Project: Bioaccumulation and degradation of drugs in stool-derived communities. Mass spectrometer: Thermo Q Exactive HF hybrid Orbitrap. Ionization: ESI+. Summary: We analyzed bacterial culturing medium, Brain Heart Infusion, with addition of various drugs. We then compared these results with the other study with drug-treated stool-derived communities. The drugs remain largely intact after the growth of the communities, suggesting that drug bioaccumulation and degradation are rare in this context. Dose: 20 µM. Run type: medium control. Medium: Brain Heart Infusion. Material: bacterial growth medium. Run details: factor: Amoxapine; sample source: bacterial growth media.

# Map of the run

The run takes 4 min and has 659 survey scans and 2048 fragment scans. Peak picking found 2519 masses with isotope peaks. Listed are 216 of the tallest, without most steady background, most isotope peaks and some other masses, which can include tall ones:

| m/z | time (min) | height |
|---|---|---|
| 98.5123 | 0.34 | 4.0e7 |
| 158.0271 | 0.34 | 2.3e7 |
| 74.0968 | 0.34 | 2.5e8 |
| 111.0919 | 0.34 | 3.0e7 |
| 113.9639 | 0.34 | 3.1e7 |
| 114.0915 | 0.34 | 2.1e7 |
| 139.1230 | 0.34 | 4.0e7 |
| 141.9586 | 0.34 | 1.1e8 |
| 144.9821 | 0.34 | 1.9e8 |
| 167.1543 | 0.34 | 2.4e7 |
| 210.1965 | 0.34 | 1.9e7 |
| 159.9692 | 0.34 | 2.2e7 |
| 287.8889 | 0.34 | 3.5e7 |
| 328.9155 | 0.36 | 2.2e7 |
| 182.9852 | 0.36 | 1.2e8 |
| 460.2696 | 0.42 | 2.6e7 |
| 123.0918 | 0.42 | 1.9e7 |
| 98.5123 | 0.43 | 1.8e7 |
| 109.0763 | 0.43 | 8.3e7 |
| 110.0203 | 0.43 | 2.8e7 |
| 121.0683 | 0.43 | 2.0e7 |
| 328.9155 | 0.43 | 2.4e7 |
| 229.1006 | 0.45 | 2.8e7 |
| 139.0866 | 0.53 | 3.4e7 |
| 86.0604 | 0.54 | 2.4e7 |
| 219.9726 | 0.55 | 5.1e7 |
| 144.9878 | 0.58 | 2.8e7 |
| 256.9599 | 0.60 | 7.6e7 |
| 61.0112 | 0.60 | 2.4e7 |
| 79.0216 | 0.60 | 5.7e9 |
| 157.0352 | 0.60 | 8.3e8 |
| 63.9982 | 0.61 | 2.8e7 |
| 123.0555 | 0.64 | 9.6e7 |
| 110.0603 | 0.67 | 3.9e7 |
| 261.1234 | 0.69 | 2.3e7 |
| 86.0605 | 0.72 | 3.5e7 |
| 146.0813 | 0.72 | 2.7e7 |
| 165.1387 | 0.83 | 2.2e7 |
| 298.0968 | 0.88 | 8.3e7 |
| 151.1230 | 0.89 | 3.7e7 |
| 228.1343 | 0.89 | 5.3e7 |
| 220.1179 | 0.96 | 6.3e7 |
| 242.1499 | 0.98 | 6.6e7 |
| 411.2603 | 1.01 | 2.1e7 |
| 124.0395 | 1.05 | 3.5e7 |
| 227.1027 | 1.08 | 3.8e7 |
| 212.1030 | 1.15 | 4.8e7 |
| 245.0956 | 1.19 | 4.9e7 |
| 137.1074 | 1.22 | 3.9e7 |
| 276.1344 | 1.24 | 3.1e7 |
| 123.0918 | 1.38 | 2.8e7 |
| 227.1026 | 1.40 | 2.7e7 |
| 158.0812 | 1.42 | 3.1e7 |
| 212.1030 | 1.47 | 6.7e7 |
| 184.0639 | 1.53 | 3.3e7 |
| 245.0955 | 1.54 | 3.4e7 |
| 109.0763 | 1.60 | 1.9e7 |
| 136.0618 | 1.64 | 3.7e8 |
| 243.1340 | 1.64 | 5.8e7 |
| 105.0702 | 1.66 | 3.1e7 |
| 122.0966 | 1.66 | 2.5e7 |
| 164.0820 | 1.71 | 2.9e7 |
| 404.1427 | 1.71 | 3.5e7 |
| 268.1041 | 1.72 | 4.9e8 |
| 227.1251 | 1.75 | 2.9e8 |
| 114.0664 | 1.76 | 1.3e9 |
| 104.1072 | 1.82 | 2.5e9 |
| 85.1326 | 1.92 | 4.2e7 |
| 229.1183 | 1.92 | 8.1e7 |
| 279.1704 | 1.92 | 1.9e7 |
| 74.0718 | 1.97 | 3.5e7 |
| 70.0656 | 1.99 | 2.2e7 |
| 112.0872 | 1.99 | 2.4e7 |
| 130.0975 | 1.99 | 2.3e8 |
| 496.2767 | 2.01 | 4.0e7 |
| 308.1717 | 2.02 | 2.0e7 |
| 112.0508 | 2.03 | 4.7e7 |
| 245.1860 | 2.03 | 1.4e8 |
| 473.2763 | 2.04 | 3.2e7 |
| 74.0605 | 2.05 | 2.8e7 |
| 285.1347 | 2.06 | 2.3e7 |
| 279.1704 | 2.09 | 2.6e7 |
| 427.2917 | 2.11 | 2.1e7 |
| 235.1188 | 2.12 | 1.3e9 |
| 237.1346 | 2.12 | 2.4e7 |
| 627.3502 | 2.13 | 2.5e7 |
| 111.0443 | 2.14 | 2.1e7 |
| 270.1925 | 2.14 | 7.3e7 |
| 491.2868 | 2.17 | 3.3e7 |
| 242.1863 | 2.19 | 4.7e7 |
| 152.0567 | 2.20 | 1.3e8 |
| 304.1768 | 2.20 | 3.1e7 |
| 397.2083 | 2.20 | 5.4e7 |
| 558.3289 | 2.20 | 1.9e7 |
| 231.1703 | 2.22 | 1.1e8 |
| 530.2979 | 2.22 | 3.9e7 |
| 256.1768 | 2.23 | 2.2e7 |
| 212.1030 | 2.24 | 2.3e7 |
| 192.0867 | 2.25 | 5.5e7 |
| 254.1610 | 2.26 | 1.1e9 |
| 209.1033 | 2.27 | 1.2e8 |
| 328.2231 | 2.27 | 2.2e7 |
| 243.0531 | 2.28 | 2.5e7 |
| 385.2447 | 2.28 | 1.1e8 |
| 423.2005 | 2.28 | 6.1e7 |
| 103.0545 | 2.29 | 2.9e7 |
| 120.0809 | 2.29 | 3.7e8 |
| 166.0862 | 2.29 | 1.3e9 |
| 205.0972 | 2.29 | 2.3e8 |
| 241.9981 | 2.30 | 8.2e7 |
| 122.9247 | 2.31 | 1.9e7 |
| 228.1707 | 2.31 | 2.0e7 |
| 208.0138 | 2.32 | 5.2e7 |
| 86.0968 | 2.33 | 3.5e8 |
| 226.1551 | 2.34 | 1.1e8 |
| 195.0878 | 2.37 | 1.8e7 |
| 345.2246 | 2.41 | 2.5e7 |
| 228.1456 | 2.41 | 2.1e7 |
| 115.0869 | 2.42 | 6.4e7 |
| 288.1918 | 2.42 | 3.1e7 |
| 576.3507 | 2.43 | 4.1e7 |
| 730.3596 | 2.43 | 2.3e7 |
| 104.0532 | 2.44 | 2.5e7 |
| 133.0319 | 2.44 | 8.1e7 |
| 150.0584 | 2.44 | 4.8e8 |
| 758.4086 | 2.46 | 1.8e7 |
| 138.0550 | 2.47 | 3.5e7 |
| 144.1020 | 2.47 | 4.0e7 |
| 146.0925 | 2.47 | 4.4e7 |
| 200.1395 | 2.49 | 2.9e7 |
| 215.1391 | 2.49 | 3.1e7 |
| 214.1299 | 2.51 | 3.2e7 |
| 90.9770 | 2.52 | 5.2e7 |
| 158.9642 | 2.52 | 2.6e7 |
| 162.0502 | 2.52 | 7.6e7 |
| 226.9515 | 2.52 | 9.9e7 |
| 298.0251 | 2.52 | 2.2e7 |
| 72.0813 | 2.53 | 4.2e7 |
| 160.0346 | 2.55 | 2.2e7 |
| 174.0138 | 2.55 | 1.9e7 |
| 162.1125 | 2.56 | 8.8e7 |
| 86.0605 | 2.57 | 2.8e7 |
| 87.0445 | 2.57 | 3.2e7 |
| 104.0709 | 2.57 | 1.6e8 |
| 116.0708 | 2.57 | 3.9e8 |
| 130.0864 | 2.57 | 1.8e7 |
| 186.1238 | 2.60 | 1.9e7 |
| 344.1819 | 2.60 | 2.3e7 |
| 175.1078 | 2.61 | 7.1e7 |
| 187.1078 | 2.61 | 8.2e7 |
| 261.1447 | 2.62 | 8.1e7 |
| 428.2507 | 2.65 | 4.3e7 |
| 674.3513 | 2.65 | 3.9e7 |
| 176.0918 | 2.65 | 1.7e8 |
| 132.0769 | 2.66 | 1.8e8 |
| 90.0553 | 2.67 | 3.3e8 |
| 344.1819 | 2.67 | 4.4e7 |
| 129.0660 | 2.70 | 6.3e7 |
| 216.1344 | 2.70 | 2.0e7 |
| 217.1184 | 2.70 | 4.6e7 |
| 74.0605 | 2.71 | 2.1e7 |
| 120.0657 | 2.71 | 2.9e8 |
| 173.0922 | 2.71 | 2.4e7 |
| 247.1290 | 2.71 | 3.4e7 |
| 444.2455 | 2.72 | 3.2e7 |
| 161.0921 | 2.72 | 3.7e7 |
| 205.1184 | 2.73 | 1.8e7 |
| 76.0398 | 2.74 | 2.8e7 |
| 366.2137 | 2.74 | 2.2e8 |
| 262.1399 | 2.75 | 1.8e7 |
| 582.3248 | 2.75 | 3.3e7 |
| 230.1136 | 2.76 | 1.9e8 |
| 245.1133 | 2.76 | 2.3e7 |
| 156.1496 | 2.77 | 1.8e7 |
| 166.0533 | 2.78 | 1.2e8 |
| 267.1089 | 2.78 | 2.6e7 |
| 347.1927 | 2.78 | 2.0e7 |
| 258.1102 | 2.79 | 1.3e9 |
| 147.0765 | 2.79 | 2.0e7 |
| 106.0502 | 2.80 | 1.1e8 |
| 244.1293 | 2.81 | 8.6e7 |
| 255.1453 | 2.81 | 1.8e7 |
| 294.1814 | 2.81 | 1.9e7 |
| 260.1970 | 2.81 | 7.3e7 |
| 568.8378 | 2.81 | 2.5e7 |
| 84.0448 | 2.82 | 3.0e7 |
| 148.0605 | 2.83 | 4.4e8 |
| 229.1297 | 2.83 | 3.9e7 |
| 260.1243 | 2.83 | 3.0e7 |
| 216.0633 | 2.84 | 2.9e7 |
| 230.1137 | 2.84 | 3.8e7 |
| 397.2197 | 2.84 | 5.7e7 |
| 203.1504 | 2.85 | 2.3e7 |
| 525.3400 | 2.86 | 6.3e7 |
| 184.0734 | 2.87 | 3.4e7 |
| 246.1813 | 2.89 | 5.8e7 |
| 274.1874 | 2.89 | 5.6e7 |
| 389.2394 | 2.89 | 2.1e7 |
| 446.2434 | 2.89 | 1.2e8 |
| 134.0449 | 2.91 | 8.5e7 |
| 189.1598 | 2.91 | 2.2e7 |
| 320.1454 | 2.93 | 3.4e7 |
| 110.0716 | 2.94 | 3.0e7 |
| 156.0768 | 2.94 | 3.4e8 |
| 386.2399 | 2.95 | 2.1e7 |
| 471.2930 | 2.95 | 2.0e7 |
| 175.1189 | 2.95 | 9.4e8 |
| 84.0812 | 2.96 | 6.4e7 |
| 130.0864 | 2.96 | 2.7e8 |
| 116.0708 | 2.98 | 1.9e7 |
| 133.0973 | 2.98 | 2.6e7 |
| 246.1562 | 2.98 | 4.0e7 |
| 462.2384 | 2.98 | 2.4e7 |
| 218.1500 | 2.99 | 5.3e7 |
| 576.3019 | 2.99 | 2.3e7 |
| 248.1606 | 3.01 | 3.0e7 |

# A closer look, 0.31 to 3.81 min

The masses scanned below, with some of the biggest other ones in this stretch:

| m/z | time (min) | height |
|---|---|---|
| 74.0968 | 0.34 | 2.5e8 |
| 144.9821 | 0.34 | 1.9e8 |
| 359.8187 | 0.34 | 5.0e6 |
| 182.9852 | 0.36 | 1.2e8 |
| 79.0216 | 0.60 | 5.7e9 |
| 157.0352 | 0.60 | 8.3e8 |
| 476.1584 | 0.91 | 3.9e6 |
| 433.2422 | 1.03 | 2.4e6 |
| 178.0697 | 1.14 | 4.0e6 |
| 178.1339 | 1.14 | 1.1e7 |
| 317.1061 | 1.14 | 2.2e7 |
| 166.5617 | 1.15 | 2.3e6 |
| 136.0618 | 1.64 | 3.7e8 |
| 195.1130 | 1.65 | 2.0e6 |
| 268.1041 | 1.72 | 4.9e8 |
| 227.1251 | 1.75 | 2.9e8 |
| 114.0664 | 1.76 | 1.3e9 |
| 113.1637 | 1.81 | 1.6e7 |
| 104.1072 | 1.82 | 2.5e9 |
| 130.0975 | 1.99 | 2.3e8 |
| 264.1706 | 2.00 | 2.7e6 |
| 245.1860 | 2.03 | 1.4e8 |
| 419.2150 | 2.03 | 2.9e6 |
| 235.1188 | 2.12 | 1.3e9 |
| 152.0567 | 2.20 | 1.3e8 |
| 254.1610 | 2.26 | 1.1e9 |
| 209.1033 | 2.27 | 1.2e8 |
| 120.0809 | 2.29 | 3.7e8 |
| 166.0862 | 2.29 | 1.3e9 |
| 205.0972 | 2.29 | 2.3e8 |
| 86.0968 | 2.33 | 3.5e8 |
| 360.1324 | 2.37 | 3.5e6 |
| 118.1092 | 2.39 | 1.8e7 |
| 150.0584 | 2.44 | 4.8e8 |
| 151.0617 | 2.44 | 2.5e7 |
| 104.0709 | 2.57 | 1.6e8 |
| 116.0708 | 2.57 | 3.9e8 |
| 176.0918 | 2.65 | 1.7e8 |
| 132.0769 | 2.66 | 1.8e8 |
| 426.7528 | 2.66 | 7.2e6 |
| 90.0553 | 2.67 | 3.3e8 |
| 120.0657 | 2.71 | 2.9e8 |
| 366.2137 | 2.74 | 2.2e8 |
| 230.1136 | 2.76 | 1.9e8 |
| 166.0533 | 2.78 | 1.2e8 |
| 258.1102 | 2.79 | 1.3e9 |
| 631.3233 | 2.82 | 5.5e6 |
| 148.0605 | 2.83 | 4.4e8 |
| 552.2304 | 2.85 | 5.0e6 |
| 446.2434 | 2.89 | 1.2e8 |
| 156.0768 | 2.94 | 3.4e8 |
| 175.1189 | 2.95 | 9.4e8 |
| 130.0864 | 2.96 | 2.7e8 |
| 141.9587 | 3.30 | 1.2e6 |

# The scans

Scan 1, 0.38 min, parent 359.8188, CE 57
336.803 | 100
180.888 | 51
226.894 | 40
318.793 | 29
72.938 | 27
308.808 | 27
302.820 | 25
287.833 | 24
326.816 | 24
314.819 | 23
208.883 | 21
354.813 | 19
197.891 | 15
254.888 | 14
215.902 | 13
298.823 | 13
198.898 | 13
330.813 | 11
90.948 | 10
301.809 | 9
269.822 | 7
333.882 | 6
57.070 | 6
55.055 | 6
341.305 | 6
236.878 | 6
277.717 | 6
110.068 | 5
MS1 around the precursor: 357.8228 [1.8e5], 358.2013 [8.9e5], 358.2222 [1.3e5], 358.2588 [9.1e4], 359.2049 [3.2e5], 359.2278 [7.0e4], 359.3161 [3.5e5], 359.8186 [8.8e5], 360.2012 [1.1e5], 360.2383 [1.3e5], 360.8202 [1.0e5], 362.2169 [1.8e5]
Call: Likely inorganic or metal-containing ion.

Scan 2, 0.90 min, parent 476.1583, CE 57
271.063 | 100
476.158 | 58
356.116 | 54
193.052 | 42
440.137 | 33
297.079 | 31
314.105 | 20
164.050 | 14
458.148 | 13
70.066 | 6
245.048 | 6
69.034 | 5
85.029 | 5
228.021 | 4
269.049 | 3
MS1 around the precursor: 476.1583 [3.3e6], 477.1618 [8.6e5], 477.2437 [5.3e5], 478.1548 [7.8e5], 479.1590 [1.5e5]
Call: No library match. Tentative formulas, best first: C23H27ClN3O6+ 0.36. Precursor loses H2O to 458.148, 2 H2O to 440.137, C6H10O5 to 314.105. Fragments with one fitting formula: 70.066 C4H8N+, 69.034 C4H5O+.

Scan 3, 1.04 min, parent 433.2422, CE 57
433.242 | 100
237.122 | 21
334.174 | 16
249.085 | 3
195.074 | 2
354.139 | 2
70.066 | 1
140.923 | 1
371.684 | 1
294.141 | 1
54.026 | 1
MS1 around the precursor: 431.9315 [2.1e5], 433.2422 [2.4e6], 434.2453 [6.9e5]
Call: C20H34N4NaO5+; most likely C20H34N4O5 as [M+Na]+. No structure assigned.
Peaks:
  70.066 C4H8N+
  195.074 C7H12N2NaO3+
  237.122 C10H18N2NaO3+ (loss of C10H16N2O2)
  249.085 C10H14N2NaO4+ (loss of C10H20N2O)
  334.174 C15H25N3NaO4+ (loss of C5H9NO)
  433.242 C20H34N4NaO5+ precursor

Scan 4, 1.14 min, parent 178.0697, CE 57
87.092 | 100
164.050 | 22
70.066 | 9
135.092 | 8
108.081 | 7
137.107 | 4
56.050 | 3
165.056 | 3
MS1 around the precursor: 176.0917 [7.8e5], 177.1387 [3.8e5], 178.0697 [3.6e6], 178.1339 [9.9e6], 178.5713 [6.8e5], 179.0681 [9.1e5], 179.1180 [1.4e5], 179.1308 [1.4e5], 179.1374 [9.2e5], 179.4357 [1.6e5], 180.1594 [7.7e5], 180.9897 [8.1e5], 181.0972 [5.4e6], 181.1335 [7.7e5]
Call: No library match. No confident formula. Fragments with one fitting formula: 108.081 C7H10N+, 70.066 C4H8N+. The spectrum may be mixed.

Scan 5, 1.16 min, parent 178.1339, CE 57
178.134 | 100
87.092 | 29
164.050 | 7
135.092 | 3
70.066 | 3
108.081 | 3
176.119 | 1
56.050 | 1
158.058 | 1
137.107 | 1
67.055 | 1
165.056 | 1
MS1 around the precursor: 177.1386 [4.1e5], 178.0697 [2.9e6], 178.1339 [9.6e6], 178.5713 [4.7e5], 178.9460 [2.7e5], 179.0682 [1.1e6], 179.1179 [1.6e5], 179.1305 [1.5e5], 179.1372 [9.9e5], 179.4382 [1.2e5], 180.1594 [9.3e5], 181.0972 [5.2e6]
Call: Tentative composition C10H16N3+.
Ranked candidates for C10H15N3 [M+H]+:
  0.13 3-piperazin-1-yl-2-azabicyclo[4.1.0]hepta-2,4-diene, C1=CC2CC2N=C1N1CCNCC1
  0.11 N-[(Z)-but-1-en-3-ynyl]-1-piperazin-1-ylethanimine, C#CC=CN=C(C)N1CCNCC1
  0.06 1-[(1R)-3-isocyanocyclopent-2-en-1-yl]piperazine, [C-]#[N+]C1=CC(N2CCNCC2)CC1
  0.70 none of these
Peaks:
  70.066 C4H8N+ (loss of C6H8N2)
  87.092 C4H11N2+ (loss of C6H5N)
  108.081 C7H10N+ (loss of C3H6N2)
  135.092 C8H11N2+ (loss of C2H5N)
  178.134 C10H16N3+ precursor

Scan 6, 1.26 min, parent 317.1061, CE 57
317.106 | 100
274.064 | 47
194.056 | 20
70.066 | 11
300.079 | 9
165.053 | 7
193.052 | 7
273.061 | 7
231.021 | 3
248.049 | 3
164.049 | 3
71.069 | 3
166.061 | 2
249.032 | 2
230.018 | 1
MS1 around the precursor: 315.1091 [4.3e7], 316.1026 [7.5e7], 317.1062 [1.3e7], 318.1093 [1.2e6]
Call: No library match. No confident formula. Precursor loses NH3 to 300.079. Fragments with one fitting formula: 70.066 C4H8N+.

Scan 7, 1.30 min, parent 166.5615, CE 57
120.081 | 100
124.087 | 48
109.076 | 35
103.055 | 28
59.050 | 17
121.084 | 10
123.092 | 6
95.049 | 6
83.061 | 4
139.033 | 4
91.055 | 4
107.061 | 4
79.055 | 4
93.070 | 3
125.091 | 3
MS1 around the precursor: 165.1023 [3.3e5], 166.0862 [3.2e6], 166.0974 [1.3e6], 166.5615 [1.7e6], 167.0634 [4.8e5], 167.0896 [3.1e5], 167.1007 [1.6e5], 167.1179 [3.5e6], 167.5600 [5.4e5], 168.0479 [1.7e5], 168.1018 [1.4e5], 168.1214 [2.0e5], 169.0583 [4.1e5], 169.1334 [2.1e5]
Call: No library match. No confident formula. The spectrum may be mixed.

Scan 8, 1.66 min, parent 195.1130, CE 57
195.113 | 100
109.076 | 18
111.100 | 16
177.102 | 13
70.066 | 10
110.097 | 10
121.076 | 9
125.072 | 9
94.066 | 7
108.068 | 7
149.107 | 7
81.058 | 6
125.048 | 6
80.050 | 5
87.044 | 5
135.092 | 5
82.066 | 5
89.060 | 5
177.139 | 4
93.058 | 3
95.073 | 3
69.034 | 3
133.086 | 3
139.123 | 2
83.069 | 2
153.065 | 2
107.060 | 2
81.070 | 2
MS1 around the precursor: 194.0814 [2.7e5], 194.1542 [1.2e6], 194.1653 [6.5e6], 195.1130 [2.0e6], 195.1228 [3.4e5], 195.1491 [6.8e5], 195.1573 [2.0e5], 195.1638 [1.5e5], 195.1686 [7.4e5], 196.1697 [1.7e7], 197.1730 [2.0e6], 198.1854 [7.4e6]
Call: C10H15N2O2+; most likely C10H14N2O2 as [M+H]+. No structure assigned. The spectrum may be mixed.
Ranked candidates for C10H14N2O2 [M+H]+:
  0.18 4-[(3-methyl-4-pyridinyl)amino]butanoic acid, Cc1cnccc1NCCCC(=O)O
  0.04 Cc1ccc(NCCCC(=O)O)cn1 (in silico)
  0.78 none of these
Peaks:
  69.034 C4H5O+ (loss of C6H10N2O)
  70.066 C4H8N+ (loss of C6H7NO2)
  80.050 C5H6N+ (loss of C5H9NO2)
  81.070 C6H9+ (loss of C4H6N2O2)
  82.066 C5H8N+ (loss of C5H7NO2)
  87.044 C4H7O2+ (loss of C6H8N2)
  93.058 C6H7N+•
  94.066 C6H8N+ (loss of C4H7NO2)
  107.060 C6H7N2+ (loss of C4H8O2)
  108.068 C6H8N2+•
  109.076 C6H9N2+ (loss of C4H6O2)
  110.097 C7H12N+ (loss of C3H3NO2)
  121.076 C7H9N2+ (loss of C3H6O2)
  125.048 C6H7NO2+•
  125.072 C6H9N2O+ (loss of C4H6O)
  135.092 C8H11N2+ (loss of C2H4O2)
  139.123 C8H15N2+ (loss of C2O2)
  149.107 C9H13N2+ (loss of CH2O2)
  153.065 C7H9N2O2+ (loss of C3H6)
  177.102 C10H13N2O+ (loss of H2O)
  195.113 C10H15N2O2+ precursor

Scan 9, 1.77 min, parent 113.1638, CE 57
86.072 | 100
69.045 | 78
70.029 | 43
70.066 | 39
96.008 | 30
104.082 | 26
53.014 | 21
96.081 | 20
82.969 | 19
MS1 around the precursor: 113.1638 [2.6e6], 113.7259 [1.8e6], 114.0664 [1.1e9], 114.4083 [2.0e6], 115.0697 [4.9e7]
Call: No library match. No confident formula.

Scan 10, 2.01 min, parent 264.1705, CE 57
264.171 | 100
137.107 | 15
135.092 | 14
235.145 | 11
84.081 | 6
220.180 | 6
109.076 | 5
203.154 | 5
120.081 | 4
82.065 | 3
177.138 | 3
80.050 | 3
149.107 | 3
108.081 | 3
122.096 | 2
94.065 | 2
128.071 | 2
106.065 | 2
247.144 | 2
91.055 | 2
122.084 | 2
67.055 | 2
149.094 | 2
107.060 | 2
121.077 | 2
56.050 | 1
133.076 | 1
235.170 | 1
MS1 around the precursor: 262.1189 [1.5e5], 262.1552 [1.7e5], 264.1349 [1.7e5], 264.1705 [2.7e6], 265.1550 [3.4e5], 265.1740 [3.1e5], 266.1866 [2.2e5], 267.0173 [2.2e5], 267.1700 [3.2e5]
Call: C14H22N3O2+; most likely C14H21N3O2 as [M+H]+. No structure assigned.
Peaks:
  56.050 C3H6N+
  67.055 C5H7+ (loss of C9H15N3O2)
  80.050 C5H6N+ (loss of C9H16N2O2)
  82.065 C5H8N+ (loss of C9H14N2O2)
  84.081 C5H10N+ (loss of C9H12N2O2)
  91.055 C7H7+ (loss of C7H15N3O2)
  94.065 C6H8N+ (loss of C8H14N2O2)
  106.065 C7H8N+ (loss of C7H14N2O2)
  107.060 C6H7N2+ (loss of C8H15NO2)
  108.081 C7H10N+ (loss of C7H12N2O2)
  109.076 C6H9N2+ (loss of C8H13NO2)
  120.081 C8H10N+ (loss of C6H12N2O2)
  121.077 C7H9N2+ (loss of C7H13NO2)
  122.084 C7H10N2+•
  122.096 C8H12N+ (loss of C6H10N2O2)
  128.071 C6H10NO2+ (loss of C8H12N2)
  133.076 C8H9N2+ (loss of C6H13NO2)
  135.092 C8H11N2+ (loss of C6H11NO2)
  137.107 C8H13N2+ (loss of C6H9NO2)
  149.094 C8H11N3+•
  149.107 C9H13N2+ (loss of C5H9NO2)
  177.138 C11H17N2+ (loss of C3H5NO2)
  203.154 C13H19N2+ (loss of CH3NO2)
  220.180 C13H22N3+ (loss of CO2)
  235.145 C13H19N2O2+ (loss of CH3N)
  264.171 C14H22N3O2+ precursor

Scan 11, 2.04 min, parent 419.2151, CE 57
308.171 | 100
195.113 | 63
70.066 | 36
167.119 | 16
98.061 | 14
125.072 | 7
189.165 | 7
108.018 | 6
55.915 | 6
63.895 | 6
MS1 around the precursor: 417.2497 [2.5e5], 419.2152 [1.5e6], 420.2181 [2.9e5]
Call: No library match. No confident formula. Fragments with one fitting formula: 167.119 C9H15N2O+, 125.072 C6H9N2O+, 70.066 C4H8N+.

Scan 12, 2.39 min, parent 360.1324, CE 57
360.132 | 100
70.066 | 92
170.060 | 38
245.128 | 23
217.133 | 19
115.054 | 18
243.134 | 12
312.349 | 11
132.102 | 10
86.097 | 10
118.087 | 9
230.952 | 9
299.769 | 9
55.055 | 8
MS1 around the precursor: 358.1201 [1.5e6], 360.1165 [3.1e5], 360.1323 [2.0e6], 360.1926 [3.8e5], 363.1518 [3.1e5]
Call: [M+K]+ of C16H23N3O4; a weak lead is Val-Phe-Gly, CC(C)C(N)C(=O)NC(Cc1ccccc1)C(=O)NCC(=O)O or something close to it. Likely class: Polypeptides. This ion alone may not settle the call.
Peaks:
  55.055 C4H7+
  70.066 C4H8N+
  86.097 C5H12N+
  115.054 C9H7+
  118.087 C5H12NO2+
  132.102 C6H14NO2+
  170.060 C11H8NO+
  243.134 C11H19N2O4+ (loss of C5H4KN)
  360.132 C16H23KN3O4+ precursor

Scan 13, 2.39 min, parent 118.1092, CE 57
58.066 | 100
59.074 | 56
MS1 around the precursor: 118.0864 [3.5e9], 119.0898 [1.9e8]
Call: Likely multiply charged ion. This ion alone may not settle the call. The spectrum may be mixed.

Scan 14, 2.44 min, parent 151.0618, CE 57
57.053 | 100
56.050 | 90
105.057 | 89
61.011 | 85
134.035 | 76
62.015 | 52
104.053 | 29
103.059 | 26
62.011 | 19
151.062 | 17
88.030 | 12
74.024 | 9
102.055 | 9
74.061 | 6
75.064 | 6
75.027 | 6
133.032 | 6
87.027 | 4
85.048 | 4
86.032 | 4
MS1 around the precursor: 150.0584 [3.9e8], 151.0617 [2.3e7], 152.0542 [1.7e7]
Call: Composition C5H12NO2S+; not identified further. What was isolated is the M+1 isotope of that ion.

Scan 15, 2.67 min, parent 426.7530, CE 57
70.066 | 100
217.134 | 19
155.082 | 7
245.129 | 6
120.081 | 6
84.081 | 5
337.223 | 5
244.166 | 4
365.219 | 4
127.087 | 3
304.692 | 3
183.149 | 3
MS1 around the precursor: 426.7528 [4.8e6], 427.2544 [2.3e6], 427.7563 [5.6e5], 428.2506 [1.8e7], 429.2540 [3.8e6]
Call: Likely multiply charged ion. This ion alone may not settle the call.

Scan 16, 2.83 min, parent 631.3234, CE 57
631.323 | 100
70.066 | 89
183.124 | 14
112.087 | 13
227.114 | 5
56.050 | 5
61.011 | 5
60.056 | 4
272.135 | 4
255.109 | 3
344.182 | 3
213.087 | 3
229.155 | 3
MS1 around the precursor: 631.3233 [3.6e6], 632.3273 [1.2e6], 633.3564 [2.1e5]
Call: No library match. No confident formula. Fragments with one fitting formula: 112.087 C5H10N3+, 70.066 C4H8N+, 56.050 C3H6N+.

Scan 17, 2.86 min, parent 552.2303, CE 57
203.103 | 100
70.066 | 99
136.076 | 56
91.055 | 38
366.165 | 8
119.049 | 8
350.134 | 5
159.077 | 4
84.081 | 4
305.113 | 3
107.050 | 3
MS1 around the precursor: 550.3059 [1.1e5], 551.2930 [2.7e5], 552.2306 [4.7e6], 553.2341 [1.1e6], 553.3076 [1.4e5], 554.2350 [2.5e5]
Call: [M+H]+ of C24H33N5O10; a weak lead is CC(NC(=O)C(N)CC(=O)O)C(=O)NC(Cc1ccc(O)cc1)C(=O)N1CCCC1C(=O)NC(CO)C(=O)O or something close to it.
Ranked candidates for C24H33N5O10 [M+H]+:
  0.24 CC(NC(=O)C(N)CC(=O)O)C(=O)NC(Cc1ccc(O)cc1)C(=O)N1CCCC1C(=O)NC(CO)C(=O)O
  0.03 NCC(=O)NC(CCC(=O)O)C(=O)NC(Cc1ccc(O)cc1)C(=O)N1CCCC1C(=O)NC(CO)C(=O)O (in silico)
  0.73 none of these
Peaks:
  70.066 C4H8N+
  91.055 C7H7+
  119.049 C8H7O+
  136.076 C8H10NO+
  159.077 C6H11N2O3+
  203.103 C8H15N2O4+

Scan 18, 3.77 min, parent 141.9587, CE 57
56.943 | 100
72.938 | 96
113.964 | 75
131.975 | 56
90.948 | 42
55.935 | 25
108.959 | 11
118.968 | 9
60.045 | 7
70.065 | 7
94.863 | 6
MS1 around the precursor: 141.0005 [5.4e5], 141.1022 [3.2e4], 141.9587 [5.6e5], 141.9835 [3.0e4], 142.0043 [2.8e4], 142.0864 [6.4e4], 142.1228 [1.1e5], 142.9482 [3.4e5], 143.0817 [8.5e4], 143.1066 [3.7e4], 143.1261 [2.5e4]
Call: Likely inorganic or metal-containing ion.

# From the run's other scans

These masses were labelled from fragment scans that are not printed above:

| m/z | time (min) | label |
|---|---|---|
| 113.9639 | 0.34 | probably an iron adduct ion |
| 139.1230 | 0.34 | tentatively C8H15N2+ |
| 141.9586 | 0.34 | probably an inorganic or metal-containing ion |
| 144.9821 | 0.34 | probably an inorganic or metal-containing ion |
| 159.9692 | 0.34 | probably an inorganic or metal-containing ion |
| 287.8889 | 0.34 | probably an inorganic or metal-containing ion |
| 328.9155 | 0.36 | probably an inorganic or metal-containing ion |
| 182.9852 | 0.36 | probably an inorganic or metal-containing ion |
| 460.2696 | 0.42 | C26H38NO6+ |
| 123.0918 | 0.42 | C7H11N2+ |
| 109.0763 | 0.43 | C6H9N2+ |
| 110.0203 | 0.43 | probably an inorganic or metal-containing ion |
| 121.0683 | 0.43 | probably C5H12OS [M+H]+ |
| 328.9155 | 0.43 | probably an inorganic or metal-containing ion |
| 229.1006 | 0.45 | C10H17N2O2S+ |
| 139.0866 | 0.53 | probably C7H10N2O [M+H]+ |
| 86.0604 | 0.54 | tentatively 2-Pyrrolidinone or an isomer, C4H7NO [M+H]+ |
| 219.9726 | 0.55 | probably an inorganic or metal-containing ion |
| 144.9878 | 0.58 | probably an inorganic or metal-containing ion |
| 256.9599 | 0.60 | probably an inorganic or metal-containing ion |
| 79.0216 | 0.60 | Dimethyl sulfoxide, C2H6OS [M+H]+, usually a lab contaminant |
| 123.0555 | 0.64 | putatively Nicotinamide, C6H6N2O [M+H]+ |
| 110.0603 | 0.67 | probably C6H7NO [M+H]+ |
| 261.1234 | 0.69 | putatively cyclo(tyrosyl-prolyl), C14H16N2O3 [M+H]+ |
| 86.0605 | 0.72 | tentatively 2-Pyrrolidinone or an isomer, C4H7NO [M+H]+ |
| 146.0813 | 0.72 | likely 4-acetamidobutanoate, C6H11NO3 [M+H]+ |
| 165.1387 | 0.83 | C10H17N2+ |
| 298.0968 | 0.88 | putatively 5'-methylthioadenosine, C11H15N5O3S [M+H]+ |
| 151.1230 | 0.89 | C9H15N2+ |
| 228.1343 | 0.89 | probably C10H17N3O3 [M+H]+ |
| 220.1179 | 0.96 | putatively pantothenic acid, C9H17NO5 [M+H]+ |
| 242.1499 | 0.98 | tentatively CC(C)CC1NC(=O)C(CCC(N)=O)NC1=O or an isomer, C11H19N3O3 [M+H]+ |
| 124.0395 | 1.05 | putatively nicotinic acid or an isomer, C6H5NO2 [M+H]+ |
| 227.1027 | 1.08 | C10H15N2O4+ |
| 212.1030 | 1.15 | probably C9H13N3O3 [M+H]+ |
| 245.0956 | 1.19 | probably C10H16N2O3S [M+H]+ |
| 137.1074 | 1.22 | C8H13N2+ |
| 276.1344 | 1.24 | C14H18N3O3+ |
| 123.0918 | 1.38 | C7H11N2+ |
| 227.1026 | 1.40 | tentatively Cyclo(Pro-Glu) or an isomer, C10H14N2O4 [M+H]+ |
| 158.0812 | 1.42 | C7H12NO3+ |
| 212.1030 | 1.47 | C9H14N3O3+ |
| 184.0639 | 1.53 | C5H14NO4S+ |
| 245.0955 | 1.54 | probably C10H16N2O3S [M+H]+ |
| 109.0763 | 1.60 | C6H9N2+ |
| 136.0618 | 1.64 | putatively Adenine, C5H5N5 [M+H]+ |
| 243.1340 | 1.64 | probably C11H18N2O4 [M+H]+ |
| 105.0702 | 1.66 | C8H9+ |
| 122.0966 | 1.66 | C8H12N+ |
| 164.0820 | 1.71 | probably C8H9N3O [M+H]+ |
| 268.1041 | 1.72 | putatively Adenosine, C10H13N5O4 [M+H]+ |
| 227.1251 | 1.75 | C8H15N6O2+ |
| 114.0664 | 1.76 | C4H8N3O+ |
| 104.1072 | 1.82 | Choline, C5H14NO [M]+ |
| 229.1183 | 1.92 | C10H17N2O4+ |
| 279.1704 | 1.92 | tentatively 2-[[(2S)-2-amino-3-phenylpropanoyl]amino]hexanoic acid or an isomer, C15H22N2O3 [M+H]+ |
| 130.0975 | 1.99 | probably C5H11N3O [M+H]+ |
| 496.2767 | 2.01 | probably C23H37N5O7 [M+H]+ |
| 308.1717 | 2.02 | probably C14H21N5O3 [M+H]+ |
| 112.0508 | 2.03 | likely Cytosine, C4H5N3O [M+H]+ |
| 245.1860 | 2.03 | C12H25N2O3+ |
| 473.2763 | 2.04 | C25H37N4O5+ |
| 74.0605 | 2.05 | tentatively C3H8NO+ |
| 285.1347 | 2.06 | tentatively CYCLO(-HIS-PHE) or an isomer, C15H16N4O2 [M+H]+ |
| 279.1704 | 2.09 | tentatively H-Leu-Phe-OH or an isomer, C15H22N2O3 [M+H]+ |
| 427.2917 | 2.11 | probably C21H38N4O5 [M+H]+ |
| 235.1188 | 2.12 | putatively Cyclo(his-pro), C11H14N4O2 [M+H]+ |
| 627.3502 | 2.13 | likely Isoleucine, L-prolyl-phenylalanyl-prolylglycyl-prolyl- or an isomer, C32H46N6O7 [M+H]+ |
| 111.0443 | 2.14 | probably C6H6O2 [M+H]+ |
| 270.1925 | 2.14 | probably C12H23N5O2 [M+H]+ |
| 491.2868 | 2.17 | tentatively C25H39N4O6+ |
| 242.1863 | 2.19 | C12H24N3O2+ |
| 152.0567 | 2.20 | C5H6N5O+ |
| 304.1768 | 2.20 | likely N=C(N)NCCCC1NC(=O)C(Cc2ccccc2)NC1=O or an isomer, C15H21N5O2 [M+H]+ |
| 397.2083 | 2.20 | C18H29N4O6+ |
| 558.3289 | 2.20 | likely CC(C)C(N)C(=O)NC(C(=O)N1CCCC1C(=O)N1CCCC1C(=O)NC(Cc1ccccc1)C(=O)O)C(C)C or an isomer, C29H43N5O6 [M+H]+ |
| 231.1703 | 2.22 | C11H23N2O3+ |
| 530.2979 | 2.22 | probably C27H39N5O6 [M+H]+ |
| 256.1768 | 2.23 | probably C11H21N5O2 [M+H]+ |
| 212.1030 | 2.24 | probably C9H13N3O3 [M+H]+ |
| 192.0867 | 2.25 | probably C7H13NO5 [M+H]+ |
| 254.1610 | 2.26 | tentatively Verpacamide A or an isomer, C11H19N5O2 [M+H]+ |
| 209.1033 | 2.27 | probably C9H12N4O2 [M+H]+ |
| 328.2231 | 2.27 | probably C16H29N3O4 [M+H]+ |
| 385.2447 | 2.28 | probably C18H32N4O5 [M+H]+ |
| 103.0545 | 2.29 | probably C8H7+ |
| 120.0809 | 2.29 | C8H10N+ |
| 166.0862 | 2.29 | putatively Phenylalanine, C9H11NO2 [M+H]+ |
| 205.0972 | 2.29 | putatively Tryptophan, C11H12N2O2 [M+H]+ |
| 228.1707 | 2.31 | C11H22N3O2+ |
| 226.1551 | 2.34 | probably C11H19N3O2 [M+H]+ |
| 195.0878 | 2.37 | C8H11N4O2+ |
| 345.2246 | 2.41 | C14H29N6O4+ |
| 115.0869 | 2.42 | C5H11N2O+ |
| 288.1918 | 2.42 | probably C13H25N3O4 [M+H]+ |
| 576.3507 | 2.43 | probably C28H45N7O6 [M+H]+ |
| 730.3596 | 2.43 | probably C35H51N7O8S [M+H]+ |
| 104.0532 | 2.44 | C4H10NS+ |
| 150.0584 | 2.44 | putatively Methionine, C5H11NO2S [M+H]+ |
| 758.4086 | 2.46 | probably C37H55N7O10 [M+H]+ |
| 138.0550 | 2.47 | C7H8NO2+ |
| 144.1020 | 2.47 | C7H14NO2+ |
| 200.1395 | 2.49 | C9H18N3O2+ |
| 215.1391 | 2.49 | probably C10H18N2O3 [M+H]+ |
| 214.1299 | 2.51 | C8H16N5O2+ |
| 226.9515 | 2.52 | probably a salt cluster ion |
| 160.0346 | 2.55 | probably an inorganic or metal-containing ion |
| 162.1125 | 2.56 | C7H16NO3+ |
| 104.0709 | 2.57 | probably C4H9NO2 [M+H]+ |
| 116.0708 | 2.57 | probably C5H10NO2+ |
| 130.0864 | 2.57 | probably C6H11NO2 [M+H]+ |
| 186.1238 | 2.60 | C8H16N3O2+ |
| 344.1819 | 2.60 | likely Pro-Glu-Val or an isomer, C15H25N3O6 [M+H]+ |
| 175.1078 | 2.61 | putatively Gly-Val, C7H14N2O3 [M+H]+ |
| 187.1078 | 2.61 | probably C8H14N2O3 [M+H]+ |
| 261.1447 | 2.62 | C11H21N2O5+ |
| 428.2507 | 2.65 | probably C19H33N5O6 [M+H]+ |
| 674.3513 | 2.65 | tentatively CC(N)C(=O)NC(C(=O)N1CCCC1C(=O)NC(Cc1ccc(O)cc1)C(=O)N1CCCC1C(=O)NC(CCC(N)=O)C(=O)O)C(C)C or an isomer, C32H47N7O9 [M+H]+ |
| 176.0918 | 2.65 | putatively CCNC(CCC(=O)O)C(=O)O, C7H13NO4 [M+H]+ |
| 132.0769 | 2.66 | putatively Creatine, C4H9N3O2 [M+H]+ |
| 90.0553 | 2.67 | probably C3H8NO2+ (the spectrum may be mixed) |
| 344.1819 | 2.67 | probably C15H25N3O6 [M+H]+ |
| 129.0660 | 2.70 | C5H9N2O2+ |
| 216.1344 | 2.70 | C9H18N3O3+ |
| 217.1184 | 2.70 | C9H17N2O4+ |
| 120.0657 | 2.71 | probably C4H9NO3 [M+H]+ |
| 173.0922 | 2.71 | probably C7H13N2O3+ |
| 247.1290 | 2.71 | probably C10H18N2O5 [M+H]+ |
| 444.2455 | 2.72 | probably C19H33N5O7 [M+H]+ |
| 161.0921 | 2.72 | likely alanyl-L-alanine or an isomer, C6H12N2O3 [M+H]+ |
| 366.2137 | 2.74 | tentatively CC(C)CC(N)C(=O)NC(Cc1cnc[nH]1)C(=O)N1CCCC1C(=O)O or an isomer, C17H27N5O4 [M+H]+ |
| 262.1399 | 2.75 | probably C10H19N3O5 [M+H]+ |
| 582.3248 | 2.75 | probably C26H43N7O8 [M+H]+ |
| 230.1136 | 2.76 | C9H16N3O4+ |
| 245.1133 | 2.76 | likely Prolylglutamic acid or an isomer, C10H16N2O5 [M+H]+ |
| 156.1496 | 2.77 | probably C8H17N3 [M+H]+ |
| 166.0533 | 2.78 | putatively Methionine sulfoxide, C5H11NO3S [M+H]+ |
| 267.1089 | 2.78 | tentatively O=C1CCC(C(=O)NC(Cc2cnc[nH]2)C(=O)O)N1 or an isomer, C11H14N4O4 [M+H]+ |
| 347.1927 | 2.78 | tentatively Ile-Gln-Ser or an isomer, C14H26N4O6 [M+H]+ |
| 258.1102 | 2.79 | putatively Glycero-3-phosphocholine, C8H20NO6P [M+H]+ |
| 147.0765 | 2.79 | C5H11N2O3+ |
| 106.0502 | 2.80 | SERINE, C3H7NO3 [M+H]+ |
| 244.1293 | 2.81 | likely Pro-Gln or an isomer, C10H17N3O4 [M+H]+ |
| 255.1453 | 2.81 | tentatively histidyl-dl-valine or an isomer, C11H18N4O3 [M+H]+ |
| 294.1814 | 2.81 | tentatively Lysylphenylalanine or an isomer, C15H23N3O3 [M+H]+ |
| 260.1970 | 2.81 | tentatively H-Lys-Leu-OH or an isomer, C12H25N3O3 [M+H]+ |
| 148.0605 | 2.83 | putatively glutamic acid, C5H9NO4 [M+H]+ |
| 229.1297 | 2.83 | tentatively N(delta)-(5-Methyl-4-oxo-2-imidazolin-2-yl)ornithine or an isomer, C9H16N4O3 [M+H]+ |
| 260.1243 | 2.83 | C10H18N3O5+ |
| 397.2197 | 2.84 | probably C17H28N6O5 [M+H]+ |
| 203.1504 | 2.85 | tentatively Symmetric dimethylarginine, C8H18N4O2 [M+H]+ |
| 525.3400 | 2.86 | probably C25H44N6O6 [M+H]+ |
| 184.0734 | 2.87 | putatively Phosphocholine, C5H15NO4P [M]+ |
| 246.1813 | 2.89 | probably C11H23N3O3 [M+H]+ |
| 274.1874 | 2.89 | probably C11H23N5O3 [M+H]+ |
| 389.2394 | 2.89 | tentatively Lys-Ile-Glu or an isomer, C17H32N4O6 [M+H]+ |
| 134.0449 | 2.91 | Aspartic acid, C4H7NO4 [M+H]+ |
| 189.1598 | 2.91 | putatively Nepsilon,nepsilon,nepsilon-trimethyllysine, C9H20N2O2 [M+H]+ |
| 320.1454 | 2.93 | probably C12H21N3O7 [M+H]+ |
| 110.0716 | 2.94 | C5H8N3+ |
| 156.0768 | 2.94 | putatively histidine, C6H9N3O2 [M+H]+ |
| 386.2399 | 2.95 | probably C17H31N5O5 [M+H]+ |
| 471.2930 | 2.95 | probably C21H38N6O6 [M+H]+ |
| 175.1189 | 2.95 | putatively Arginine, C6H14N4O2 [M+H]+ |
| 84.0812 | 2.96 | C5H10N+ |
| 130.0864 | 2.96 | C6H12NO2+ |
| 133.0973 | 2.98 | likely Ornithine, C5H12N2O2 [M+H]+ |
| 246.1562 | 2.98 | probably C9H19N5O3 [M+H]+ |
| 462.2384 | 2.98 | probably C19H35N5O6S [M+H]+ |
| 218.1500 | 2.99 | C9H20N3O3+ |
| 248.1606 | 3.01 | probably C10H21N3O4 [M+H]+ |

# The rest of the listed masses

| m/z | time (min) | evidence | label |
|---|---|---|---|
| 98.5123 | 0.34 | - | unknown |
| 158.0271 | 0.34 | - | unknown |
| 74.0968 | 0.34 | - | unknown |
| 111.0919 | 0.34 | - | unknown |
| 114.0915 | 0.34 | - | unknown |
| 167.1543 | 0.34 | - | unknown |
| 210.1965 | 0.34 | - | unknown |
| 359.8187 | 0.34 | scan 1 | probably an inorganic or metal-containing ion |
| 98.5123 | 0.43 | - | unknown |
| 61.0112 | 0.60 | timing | probably [M+H-H2O]+ of the molecule that gives 79.0216 (Dimethyl sulfoxide), usually a lab contaminant |
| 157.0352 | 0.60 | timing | probably [2M+H]+ of the molecule that gives 79.0216 (Dimethyl sulfoxide), usually a lab contaminant |
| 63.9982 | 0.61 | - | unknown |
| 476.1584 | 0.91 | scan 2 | unknown |
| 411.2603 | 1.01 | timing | probably [M+H]+ of the molecule that gives 433.2422 (C20H34N4O5) |
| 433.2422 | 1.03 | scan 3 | probably C20H34N4O5 [M+Na]+ |
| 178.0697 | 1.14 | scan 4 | unknown |
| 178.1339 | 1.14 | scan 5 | tentatively C10H16N3+ |
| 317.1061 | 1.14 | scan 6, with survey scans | probably an isotope peak of 314.1054 |
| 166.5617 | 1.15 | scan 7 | unknown |
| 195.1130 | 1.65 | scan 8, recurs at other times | probably C10H14N2O2 [M+H]+ (the spectrum may be mixed) (perhaps background, or a peak's tail) |
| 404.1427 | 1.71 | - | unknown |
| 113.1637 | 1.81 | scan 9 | unknown |
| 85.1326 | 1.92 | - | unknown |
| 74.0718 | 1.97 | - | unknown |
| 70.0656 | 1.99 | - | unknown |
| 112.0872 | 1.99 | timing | probably [M+H-H2O]+ of the molecule that gives 130.0975 (C5H11N3O) |
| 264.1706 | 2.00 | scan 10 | probably C14H21N3O2 [M+H]+ |
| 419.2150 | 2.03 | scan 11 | unknown |
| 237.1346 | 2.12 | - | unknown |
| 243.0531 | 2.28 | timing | probably [M+K]+ of the molecule that gives 205.0972 (putatively Tryptophan) |
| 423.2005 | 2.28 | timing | probably [M+K]+ of the molecule that gives 385.2447 (C18H32N4O5) |
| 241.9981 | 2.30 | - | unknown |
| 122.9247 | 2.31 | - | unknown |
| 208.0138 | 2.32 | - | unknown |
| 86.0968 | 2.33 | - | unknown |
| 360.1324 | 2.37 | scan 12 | tentatively Val-Phe-Gly or an isomer, C16H23N3O4 [M+K]+ |
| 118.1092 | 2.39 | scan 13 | probably a multiply charged ion |
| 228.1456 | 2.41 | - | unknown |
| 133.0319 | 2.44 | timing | probably [M+H-NH3]+ of the molecule that gives 150.0584 (putatively Methionine) |
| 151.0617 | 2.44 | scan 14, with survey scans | probably an isotope peak of 150.0584 |
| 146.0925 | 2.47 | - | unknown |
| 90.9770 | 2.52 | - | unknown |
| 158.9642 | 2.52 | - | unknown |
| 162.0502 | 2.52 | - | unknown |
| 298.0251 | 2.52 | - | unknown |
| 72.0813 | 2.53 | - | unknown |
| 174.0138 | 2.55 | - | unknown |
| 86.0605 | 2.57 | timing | probably [M+H-H2O]+ of the molecule that gives 104.0709 (C4H9NO2) |
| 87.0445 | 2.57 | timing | probably [M+H-NH3]+ of the molecule that gives 104.0709 (C4H9NO2) |
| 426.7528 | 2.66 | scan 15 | probably a multiply charged ion |
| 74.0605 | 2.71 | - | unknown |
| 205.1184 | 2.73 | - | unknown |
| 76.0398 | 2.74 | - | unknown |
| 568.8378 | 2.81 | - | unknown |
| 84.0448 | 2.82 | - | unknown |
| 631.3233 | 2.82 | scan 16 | unknown |
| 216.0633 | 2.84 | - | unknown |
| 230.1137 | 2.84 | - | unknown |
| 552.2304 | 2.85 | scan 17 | tentatively CC(NC(=O)C(N)CC(=O)O)C(=O)NC(Cc1ccc(O)cc1)C(=O)N1CCCC1C(=O)NC(CO)C(=O)O or an isomer, C24H33N5O10 [M+H]+ |
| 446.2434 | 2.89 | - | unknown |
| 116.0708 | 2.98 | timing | probably [M+H-NH3]+ of the molecule that gives 133.0973 (likely Ornithine) |
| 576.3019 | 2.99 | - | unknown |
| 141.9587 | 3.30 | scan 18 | probably an inorganic or metal-containing ion |

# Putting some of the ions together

- At 0.60 min, 3 masses probably come from one molecule, Dimethyl sulfoxide (C2H6OS), usually a lab contaminant: 79.0216 [M+H]+, 61.0112 [M+H-H2O]+ and 157.0352 [2M+H]+.
- At 1.03 min, 2 masses probably come from one molecule, C20H34N4O5: 433.2422 [M+Na]+ and 411.2603 [M+H]+.
- At 1.99 min, 2 masses probably come from one molecule, C5H11N3O: 130.0975 [M+H]+ and 112.0872 [M+H-H2O]+.
- At 2.28 min, 2 masses probably come from one molecule, C18H32N4O5: 385.2447 [M+H]+ and 423.2005 [M+K]+.
- At 2.29 min, 2 masses probably come from one molecule, putatively Tryptophan (C11H12N2O2): 205.0972 [M+H]+ and 243.0531 [M+K]+.
- At 2.44 min, 2 masses probably come from one molecule, putatively Methionine (C5H11NO2S): 150.0584 [M+H]+ and 133.0319 [M+H-NH3]+.
- At 2.57 min, 3 masses probably come from one molecule, C4H9NO2: 104.0709 [M+H]+, 86.0605 [M+H-H2O]+ and 87.0445 [M+H-NH3]+.
- At 2.98 min, 2 masses probably come from one molecule, likely Ornithine (C5H12N2O2): 133.0973 [M+H]+ and 116.0708 [M+H-NH3]+.